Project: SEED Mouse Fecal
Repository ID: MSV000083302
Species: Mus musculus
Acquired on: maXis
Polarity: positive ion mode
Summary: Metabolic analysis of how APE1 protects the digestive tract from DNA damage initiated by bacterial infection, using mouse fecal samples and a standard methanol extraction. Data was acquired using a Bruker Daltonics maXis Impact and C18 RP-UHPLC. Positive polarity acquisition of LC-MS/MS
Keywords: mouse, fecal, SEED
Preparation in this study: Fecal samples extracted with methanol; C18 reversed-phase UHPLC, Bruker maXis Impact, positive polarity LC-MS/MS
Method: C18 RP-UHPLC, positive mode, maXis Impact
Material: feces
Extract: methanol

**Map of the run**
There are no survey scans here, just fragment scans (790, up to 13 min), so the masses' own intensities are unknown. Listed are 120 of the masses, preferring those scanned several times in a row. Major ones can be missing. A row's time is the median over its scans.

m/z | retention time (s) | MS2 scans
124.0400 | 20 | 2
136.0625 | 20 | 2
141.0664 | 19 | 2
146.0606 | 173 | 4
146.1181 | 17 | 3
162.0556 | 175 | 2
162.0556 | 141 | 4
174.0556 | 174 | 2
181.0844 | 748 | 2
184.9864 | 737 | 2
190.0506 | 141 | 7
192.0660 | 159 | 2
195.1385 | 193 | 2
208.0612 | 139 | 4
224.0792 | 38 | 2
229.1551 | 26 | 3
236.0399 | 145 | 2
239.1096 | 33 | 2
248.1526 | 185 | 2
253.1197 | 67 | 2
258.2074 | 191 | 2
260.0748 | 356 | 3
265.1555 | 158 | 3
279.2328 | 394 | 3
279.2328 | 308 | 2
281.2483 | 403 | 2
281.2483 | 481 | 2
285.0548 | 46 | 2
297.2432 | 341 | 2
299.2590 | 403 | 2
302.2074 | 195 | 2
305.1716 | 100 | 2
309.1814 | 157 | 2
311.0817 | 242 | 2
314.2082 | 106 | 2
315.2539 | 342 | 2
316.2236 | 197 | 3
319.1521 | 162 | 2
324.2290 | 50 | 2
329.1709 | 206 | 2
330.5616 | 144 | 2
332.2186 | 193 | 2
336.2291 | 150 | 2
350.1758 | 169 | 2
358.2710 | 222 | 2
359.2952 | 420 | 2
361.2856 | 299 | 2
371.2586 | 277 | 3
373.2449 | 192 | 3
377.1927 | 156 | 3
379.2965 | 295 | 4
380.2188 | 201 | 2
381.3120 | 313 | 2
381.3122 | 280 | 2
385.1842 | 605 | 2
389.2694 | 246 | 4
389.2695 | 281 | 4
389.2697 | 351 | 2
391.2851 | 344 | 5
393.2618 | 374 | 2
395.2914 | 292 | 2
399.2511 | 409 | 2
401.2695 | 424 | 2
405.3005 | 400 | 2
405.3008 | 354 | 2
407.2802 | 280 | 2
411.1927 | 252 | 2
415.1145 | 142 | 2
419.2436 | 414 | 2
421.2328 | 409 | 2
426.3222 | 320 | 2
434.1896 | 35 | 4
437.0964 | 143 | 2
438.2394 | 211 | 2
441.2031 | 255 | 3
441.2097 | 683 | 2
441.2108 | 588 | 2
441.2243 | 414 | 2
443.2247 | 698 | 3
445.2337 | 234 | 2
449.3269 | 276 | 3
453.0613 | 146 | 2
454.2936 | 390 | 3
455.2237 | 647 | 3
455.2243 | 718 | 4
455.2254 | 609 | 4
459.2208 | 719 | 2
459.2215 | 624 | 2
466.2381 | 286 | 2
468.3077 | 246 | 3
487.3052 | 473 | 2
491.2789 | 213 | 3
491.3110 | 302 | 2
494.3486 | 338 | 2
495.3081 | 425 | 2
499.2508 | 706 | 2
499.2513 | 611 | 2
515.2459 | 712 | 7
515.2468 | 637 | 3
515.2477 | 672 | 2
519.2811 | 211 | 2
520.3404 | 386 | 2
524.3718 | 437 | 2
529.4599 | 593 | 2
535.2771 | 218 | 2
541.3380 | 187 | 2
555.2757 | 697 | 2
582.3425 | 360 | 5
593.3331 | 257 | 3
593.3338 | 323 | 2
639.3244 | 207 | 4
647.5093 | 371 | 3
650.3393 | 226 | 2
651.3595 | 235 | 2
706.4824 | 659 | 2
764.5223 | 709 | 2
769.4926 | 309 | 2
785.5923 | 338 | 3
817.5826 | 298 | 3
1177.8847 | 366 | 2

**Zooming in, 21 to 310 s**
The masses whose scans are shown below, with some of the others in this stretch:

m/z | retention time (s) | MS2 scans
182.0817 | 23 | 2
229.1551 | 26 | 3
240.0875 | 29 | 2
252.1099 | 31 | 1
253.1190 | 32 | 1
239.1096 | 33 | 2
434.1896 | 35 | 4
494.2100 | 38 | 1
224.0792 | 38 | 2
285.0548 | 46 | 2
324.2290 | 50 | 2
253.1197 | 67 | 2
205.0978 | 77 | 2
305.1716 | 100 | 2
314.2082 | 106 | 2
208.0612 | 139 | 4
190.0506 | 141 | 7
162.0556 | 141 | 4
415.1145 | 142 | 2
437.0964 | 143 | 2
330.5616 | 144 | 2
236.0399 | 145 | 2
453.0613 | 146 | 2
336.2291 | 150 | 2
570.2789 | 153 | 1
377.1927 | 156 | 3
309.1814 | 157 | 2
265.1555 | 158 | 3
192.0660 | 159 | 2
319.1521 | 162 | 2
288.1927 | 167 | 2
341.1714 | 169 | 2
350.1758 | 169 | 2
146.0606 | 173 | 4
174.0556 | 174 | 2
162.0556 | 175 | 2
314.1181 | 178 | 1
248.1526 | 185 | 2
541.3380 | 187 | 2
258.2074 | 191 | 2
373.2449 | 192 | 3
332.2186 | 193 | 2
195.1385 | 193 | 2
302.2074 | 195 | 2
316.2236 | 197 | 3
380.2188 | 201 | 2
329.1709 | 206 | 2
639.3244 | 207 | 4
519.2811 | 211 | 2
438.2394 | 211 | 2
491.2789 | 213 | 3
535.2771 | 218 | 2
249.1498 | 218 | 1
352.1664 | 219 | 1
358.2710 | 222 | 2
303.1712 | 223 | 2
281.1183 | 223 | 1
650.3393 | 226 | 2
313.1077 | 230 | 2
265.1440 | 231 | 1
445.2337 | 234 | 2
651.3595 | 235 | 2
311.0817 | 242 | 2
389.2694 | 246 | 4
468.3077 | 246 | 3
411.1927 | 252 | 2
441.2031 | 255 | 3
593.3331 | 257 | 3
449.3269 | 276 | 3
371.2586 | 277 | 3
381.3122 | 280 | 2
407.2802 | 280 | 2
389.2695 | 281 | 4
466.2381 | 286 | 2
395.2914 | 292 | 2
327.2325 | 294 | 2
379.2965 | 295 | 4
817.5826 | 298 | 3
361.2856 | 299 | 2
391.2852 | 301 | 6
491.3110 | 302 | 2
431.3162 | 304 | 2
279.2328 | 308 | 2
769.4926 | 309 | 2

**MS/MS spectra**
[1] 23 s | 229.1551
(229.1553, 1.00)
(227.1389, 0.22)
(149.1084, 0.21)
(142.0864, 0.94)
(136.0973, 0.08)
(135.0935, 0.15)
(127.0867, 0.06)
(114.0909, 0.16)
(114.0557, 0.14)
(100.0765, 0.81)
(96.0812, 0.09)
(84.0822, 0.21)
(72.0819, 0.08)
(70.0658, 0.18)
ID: Assigned product ions: 149.1084 C9H13N2+, 142.0864 C7H12NO2+, 100.0765 C5H10NO+. Likely formula C11H20N2O3 ([M+H]+, ion C11H21N2O3+).

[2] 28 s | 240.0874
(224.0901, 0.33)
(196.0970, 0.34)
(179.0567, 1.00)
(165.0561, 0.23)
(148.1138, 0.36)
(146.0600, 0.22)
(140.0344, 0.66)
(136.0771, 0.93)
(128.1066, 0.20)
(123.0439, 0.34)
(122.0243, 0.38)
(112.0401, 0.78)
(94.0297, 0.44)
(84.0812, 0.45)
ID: Losses from the precursor: CO2 to 196.0970, C2H5NO2 to 165.0561, C6H10O4 to 94.0297. Likely formula C11H13NO5 ([M+H]+, ion C11H14NO5+).

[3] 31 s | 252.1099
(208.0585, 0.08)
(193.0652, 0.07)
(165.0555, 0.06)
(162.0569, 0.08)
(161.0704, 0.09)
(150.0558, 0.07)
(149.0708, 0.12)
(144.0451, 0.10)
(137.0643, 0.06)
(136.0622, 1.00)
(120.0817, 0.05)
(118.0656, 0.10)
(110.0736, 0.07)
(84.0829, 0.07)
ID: Assigned product ions: 150.0558 C8H8NO2+, 149.0708 C8H9N2O+, 136.0622 C5H6N5+, 120.0817 C8H10N+, 118.0656 C8H8N+. Likely formula C10H13N5O3 ([M+H]+, ion C10H14N5O3+).

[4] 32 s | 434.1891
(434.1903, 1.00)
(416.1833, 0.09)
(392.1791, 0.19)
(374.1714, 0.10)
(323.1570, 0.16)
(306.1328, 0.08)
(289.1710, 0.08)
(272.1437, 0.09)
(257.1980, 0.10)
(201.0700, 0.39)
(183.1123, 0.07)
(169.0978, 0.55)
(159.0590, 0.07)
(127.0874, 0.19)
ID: Losses from the precursor: C2H2O to 392.1791. Likely formula C17H31N5O4S2 ([M+H]+, ion C17H32N5O4S2+). This scan alone may not settle the call.

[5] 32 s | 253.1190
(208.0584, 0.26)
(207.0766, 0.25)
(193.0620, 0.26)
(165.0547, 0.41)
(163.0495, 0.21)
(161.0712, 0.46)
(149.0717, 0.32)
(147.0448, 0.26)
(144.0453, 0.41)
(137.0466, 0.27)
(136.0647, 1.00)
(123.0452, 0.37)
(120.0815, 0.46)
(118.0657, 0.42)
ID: Losses from the precursor: C2H6O to 207.0766. Fragment formulas: 165.0547 C9H9O3+, 161.0712 C9H9N2O+, 144.0453 C9H6NO+, 123.0452 C7H7O2+, 120.0815 C8H10N+, 118.0657 C8H8N+. Best ion formula, uncertain: C12H17N2O4+.
Ranked candidates for C12H16N2O4 [M+H]+:
0.20 CC(N)C(=O)NC(Cc1ccc(O)cc1)C(=O)O
0.04 H-Beta-Ala-Tyr-OH, NCCC(=O)NC(Cc1ccc(O)cc1)C(=O)O
0.76 other

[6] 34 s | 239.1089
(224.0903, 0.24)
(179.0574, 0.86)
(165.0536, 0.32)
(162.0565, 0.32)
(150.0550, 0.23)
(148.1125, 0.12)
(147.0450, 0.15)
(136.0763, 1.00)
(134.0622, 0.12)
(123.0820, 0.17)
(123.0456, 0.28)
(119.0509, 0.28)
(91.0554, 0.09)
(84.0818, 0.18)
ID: Low-mass fragments fit 91.0554 C7H7+, 84.0818 C5H10N+. Commonly read as 84.0818 (lysine or pipecolate immonium), though other structures fit.

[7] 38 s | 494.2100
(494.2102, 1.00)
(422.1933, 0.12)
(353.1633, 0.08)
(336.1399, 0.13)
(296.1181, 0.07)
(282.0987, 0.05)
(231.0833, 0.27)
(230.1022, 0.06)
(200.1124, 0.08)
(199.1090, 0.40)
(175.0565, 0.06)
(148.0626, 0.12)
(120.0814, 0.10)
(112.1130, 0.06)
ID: Low-mass fragments fit 120.0814 C8H10N+, 112.1130 C7H14N+. Commonly read as 120.0814 (phenylalanine immonium), though other structures fit.

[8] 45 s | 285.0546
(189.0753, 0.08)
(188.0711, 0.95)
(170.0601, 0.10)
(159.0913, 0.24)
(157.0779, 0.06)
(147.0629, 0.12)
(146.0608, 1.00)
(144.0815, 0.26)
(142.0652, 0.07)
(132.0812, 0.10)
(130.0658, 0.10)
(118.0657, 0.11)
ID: [M+H]+ of C11H12N2O5S, probably 3-(1H-indol-3-yl)-2-(sulfoamino)propanoic acid, O=C(O)C(Cc1c[nH]c2ccccc12)NS(=O)(=O)O.
Ranked candidates for C11H12N2O5S [M+H]+:
0.73 3-(1H-indol-3-yl)-2-(sulfoamino)propanoic acid, O=C(O)C(Cc1c[nH]c2ccccc12)NS(=O)(=O)O
0.27 other

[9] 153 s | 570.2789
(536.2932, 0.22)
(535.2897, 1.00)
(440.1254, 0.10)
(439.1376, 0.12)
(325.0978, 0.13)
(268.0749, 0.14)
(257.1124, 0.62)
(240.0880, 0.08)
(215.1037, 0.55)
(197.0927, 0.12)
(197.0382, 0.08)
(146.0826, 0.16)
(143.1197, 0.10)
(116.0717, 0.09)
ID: Low-mass fragments fit 146.0826 C6H12NO3+, 116.0717 C5H10NO2+.

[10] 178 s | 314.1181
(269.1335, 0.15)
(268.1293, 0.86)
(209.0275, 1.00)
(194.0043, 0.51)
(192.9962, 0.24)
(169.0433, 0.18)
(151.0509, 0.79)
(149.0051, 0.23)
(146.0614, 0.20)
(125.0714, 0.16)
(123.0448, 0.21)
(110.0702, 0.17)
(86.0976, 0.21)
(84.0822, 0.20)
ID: Low-mass fragments fit 86.0976 C5H12N+. Commonly read as 86.0976 (leucine or isoleucine immonium), though other structures fit. Candidate ion formulas, none certain: C13H20N3O4S+ 0.15.

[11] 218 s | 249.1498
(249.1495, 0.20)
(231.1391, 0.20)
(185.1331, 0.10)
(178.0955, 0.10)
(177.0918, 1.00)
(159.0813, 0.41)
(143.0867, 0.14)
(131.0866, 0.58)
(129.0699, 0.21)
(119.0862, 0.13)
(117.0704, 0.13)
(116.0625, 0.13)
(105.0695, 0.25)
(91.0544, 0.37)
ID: Fragments: 177.0918 C11H13O2+, 159.0813 C11H11O+, 131.0866 C10H11+, 129.0699 C10H9+, 105.0695 C8H9+, 91.0544 C7H7+. Likely formula C15H20O3 ([M+H]+, ion C15H21O3+).

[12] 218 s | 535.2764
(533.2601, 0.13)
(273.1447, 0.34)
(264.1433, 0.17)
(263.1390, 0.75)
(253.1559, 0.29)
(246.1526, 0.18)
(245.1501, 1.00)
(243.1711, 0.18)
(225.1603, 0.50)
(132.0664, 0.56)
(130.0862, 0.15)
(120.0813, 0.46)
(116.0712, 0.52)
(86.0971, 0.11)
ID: Peaks explained: 263.1390 C14H19N2O3+, 245.1501 C11H21N2O4+, 132.0664 C5H10NO3+. Likely formula C26H38N4O8 ([M+H]+, ion C26H39N4O8+).

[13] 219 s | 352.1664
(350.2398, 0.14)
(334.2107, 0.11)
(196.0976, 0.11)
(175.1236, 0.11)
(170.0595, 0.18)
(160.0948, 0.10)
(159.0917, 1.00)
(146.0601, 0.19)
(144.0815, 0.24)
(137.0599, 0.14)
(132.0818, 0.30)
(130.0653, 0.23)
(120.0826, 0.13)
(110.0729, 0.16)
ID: Level 3: C20H21N3O3 | [M+H]+ | Trp-Phe or isomer | NC(Cc1c[nH]c2ccccc12)C(=O)NC(Cc1ccccc1)C(=O)O

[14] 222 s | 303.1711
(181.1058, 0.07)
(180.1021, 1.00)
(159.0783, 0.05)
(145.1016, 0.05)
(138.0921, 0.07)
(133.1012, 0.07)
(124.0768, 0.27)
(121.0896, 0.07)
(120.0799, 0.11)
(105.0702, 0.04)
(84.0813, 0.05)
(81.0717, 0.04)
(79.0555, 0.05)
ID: Fragments: 180.1021 C10H14NO2+, 138.0921 C8H12NO+, 133.1012 C10H13+, 124.0768 C7H10NO+, 84.0813 C5H10N+, 79.0555 C6H7+. Composition C17H23N2O3+; not identified further.

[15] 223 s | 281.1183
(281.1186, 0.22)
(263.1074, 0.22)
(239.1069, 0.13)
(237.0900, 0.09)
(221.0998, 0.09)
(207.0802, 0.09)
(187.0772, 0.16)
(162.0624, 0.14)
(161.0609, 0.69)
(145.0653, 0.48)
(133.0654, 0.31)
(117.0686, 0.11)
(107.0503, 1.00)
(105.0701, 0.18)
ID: Composition C18H17O3+; not identified further.

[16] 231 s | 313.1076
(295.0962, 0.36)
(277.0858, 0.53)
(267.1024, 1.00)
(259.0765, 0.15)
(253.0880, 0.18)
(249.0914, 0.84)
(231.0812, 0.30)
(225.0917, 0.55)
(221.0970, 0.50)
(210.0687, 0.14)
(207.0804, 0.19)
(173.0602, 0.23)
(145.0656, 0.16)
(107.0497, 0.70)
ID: Assigned product ions: 267.1024 C17H15O3+, 249.0914 C17H13O2+, 225.0917 C15H13O2+, 107.0497 C7H7O+. Likely formula C18H16O5 ([M+H]+, ion C18H17O5+).

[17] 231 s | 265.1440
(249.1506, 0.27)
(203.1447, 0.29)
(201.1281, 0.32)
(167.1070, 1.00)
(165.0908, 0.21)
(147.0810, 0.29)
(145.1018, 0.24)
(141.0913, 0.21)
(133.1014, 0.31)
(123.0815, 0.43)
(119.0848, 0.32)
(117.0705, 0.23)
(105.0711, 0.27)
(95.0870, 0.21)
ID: Composition C15H21O4+; not identified further.

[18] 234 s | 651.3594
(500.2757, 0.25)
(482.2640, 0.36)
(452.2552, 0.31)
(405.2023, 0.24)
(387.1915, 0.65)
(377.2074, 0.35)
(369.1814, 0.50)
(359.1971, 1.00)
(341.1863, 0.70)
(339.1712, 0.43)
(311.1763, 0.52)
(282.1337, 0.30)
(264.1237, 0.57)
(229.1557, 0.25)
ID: Likely formula C32H50N4O10 ([M+H]+, ion C32H51N4O10+).
Ranked candidates for C32H50N4O10 [M+H]+:
0.18 CC(C)CC(NC(=O)C(Cc1ccccc1)NCC(=O)C(O)C(O)C(O)CO)C(=O)NC(CC(C)C)C(=O)N1CCCC1C(=O)O (in silico)
0.82 other

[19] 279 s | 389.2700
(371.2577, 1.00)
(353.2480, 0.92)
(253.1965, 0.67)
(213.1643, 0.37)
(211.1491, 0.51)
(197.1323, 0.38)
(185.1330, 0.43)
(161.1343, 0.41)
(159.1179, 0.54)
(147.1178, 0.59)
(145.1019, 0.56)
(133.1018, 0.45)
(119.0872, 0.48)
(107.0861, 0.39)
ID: Peaks explained: 371.2577 C24H35O3+, 353.2480 C24H33O2+, 253.1965 C19H25+, 159.1179 C12H15+, 147.1178 C11H15+, 145.1019 C11H13+. Composition C24H37O4+; not identified further. Likely class: Steroids and steroid derivatives.

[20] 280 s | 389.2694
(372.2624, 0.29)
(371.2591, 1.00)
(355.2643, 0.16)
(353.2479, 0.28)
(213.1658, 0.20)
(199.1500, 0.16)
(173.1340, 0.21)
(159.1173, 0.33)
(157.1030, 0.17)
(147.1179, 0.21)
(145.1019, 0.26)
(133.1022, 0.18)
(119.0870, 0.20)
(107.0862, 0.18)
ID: Assigned ions: 371.2591 C24H35O3+, 353.2479 C24H33O2+, 159.1173 C12H15+. Composition C24H37O4+; not identified further.

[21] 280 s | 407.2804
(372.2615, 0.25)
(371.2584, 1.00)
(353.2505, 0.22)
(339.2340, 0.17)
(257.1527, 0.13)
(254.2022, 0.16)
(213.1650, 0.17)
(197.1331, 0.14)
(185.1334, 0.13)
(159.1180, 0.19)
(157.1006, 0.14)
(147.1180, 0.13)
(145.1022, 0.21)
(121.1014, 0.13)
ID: Peaks explained: 371.2584 C24H35O3+, 353.2505 C24H33O2+. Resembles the [M+H-H2O]+ spectrum of Muricholic acid (CC(CCC(=O)O)C1CCC2C3C(O)C(O)C4CC(O)CCC4(C)C3CCC12C, m/z 391.2843); the precursor differs by +O. That gives C24H39O5+. Most simply an extra oxygen (hydroxylated or oxidized form), position undetermined. The formula is firmer than the structure.

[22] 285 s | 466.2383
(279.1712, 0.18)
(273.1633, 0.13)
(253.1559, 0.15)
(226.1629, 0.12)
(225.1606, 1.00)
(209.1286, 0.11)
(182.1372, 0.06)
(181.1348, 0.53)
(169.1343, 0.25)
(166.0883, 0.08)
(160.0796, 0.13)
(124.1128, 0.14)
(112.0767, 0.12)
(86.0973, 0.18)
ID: Likely formula C23H35N3O5S ([M+H]+, ion C23H36N3O5S+).

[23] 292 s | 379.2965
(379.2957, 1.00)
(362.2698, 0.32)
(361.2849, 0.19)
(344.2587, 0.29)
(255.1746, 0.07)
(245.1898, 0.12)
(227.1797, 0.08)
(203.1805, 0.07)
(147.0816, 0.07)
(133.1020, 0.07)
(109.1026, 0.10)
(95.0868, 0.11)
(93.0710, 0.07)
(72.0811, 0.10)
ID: Composition C22H39N2O3+; not identified further.

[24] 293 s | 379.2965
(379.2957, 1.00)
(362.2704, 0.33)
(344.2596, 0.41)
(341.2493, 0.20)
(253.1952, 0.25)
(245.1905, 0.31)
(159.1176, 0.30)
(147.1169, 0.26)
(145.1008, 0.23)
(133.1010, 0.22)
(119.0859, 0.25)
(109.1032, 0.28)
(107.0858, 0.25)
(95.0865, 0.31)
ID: Peaks explained: 362.2704 C22H36NO3+, 344.2596 C22H34NO2+, 245.1905 C17H25O+, 95.0865 C7H11+. Best ion formula, uncertain: C22H39N2O3+.

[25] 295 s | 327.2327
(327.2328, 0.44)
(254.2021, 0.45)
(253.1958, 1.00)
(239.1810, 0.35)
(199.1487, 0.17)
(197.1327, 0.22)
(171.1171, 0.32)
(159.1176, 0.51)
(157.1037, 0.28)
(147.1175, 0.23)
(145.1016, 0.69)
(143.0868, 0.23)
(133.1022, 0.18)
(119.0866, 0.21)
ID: Fragments: 253.1958 C19H25+, 159.1176 C12H15+, 145.1016 C11H13+. Composition C22H31O2+; not identified further.

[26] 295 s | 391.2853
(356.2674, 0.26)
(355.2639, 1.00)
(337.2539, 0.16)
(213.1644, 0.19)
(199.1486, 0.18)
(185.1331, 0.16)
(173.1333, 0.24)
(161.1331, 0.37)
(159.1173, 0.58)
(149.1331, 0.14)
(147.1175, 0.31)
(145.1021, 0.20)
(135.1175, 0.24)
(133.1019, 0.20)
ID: Likely formula C24H38O4 ([M+H]+, ion C24H39O4+).
Ranked candidates:
0.16 CC(CCC(=O)O)C1CCC2C3CC(=O)C4CC(O)CCC4(C)C3CCC12C as [M+H]+
0.06 3beta,7beta-Dihydroxychol-5-en-24-oic Acid, CC(CCC(=O)O)C1CCC2C3C(O)C=C4CC(O)CCC4(C)C3CCC12C as [M+H]+
0.04 Muricholic acid, CC(CCC(=O)O)C1CCC2C3C(O)C(O)C4CC(O)CCC4(C)C3CCC12C as [M+H-H2O]+
0.04 12alpha-hydroxy-3-oxo-5beta-cholan-24-oate, CC(CCC(=O)O)C1CCC2C3CCC4CC(=O)CCC4(C)C3CC(O)C12C as [M+H]+
0.70 other

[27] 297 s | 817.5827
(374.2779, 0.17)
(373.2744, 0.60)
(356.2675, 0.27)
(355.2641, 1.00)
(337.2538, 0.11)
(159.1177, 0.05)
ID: Assigned ions: 373.2744 C24H37O3+, 355.2641 C24H35O2+. Composition C48H81O10+; not identified further.

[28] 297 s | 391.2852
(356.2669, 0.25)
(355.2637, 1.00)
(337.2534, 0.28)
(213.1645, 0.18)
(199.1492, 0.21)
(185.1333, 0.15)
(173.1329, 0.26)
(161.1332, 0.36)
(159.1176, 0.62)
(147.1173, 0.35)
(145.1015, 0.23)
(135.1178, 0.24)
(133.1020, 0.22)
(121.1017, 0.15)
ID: Assigned product ions: 355.2637 C24H35O2+, 161.1332 C12H17+, 159.1176 C12H15+, 147.1173 C11H15+. Likely formula C24H38O4 ([M+H]+, ion C24H39O4+).
Ranked candidates:
0.16 CC(CCC(=O)O)C1CCC2C3CC(=O)C4CC(O)CCC4(C)C3CCC12C as [M+H]+
0.06 3beta,7beta-Dihydroxychol-5-en-24-oic Acid, CC(CCC(=O)O)C1CCC2C3C(O)C=C4CC(O)CCC4(C)C3CCC12C as [M+H]+
0.04 Muricholic acid, CC(CCC(=O)O)C1CCC2C3C(O)C(O)C4CC(O)CCC4(C)C3CCC12C as [M+H-H2O]+
0.04 12alpha-hydroxy-3-oxo-5beta-cholan-24-oate, CC(CCC(=O)O)C1CCC2C3CCC4CC(=O)CCC4(C)C3CC(O)C12C as [M+H]+
0.70 other

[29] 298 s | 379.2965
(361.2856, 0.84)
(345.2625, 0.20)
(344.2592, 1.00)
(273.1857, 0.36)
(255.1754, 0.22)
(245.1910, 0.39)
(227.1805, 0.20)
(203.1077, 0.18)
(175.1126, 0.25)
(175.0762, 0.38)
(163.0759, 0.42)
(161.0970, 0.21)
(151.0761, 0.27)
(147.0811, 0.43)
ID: Assigned product ions: 361.2856 C22H37N2O2+, 344.2592 C22H34NO2+, 147.0811 C10H11O+. Best ion formula, uncertain: C22H39N2O3+.

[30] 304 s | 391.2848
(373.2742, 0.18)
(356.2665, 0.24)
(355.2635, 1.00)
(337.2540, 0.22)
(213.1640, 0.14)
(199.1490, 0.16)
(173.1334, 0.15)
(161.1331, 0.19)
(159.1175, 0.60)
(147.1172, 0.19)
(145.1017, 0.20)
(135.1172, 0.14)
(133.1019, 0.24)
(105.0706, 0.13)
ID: Composition C24H39O4+; not identified further. Likely class: Steroids and steroid derivatives.

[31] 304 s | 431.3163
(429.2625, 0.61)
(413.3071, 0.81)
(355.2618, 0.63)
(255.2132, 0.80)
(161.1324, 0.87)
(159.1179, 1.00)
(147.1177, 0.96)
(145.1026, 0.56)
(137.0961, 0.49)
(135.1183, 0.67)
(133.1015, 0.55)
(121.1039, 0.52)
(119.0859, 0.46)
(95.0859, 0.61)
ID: Level 3: related to the [M+H-2H2O]+ ion of 1beta,3alpha,7alpha-Trihydroxy-5beta-cholan-24-oic Acid, CC(CCC(=O)O)C1CCC2C3C(O)CC4CC(O)CC(O)C4(C)C3CCC12C, with +C3H6O (+58.0419 Da). That gives C27H43O4+. The link is tentative.

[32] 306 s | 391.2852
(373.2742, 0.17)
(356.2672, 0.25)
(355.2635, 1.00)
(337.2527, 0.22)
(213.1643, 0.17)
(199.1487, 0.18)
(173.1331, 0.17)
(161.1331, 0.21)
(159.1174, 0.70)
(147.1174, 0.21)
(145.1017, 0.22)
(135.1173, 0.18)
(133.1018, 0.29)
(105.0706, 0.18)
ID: Fragment formulas: 355.2635 C24H35O2+, 337.2527 C24H33O+, 161.1331 C12H17+, 159.1174 C12H15+, 145.1017 C11H13+, 133.1018 C10H13+. Composition C24H39O4+; not identified further. Likely class: Steroids and steroid derivatives.

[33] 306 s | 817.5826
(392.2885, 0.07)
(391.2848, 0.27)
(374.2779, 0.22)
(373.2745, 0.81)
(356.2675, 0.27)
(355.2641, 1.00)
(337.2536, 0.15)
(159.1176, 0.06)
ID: Composition C48H81O10+; not identified further.

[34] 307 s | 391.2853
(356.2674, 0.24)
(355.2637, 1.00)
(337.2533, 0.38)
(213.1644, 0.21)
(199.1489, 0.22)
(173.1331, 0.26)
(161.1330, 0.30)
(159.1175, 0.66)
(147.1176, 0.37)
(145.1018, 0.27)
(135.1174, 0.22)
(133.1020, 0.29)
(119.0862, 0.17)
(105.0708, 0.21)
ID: Fragments: 355.2637 C24H35O2+, 159.1175 C12H15+. Composition C24H39O4+; not identified further.

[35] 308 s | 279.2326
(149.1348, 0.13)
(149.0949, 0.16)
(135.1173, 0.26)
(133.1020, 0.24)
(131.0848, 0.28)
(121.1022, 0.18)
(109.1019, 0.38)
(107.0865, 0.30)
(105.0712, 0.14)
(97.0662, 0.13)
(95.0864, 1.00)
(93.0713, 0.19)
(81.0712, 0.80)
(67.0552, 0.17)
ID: Composition C18H31O2+; not identified further.

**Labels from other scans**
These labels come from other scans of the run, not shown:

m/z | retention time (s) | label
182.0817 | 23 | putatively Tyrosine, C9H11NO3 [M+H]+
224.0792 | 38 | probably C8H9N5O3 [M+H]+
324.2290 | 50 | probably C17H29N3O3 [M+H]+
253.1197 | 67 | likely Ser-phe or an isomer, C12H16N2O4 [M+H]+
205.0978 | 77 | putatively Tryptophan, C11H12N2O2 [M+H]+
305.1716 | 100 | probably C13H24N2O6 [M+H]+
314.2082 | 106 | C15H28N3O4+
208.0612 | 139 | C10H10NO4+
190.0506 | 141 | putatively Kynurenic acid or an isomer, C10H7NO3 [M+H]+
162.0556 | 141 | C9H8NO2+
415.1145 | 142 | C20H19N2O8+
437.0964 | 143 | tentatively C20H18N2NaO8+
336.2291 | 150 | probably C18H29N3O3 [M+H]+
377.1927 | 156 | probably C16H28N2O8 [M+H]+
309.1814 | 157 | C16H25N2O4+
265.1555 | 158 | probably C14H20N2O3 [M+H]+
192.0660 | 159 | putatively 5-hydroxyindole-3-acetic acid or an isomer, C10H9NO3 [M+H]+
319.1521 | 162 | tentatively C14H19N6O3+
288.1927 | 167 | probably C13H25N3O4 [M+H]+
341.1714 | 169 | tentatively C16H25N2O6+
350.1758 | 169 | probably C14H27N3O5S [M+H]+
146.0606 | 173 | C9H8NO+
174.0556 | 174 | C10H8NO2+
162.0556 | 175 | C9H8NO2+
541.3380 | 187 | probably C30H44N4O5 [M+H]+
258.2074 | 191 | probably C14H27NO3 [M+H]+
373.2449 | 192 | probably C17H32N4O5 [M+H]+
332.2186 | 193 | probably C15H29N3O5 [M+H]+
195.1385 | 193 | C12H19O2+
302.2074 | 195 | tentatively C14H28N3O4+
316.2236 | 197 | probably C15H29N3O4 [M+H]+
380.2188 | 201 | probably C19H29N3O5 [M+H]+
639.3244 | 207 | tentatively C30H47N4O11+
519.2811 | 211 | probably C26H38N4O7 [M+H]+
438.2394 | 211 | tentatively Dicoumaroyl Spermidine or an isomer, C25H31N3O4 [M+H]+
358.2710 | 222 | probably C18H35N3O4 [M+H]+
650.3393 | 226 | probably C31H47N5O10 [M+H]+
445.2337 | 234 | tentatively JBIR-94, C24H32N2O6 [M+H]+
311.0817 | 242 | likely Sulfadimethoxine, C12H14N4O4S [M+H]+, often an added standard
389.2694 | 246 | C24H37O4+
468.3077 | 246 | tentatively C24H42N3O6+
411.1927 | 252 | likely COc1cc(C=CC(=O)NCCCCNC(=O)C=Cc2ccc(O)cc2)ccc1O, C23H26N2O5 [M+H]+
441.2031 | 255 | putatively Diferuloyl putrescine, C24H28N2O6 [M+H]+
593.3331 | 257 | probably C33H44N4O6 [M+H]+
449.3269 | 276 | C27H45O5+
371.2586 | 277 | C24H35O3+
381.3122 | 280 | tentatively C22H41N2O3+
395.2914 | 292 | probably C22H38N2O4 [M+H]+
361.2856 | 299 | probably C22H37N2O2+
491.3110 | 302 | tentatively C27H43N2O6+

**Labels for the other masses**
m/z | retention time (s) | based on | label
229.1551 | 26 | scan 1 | probably C11H20N2O3 [M+H]+
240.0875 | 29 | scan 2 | probably C11H13NO5 [M+H]+
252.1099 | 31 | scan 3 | probably C10H13N5O3 [M+H]+
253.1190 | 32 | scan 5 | tentatively C12H17N2O4+
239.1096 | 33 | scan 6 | unlabelled
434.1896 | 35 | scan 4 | probably C17H31N5O4S2 [M+H]+
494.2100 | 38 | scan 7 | unlabelled
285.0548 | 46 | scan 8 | likely 3-(1H-indol-3-yl)-2-(sulfoamino)propanoic acid, C11H12N2O5S [M+H]+
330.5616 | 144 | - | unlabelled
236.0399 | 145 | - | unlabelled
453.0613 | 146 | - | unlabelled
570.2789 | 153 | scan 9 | unlabelled
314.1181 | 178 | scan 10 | unlabelled
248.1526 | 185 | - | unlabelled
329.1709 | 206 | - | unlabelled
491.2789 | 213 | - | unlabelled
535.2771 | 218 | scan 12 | probably C26H38N4O8 [M+H]+
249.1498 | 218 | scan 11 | probably C15H20O3 [M+H]+
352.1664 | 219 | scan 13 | tentatively Trp-Phe or an isomer, C20H21N3O3 [M+H]+
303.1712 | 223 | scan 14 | C17H23N2O3+
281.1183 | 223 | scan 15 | C18H17O3+
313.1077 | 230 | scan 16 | probably C18H16O5 [M+H]+
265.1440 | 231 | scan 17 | C15H21O4+
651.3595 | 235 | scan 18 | probably C32H50N4O10 [M+H]+
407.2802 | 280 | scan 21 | C24H39O5+
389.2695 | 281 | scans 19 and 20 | C24H37O4+
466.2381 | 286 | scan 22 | probably C23H35N3O5S [M+H]+
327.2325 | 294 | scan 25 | C22H31O2+
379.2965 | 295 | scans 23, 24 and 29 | C22H39N2O3+
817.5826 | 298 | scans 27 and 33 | C48H81O10+
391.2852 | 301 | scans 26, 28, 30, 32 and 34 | probably C24H38O4 [M+H]+
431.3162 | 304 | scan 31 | C27H43O4+
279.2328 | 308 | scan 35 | C18H31O2+
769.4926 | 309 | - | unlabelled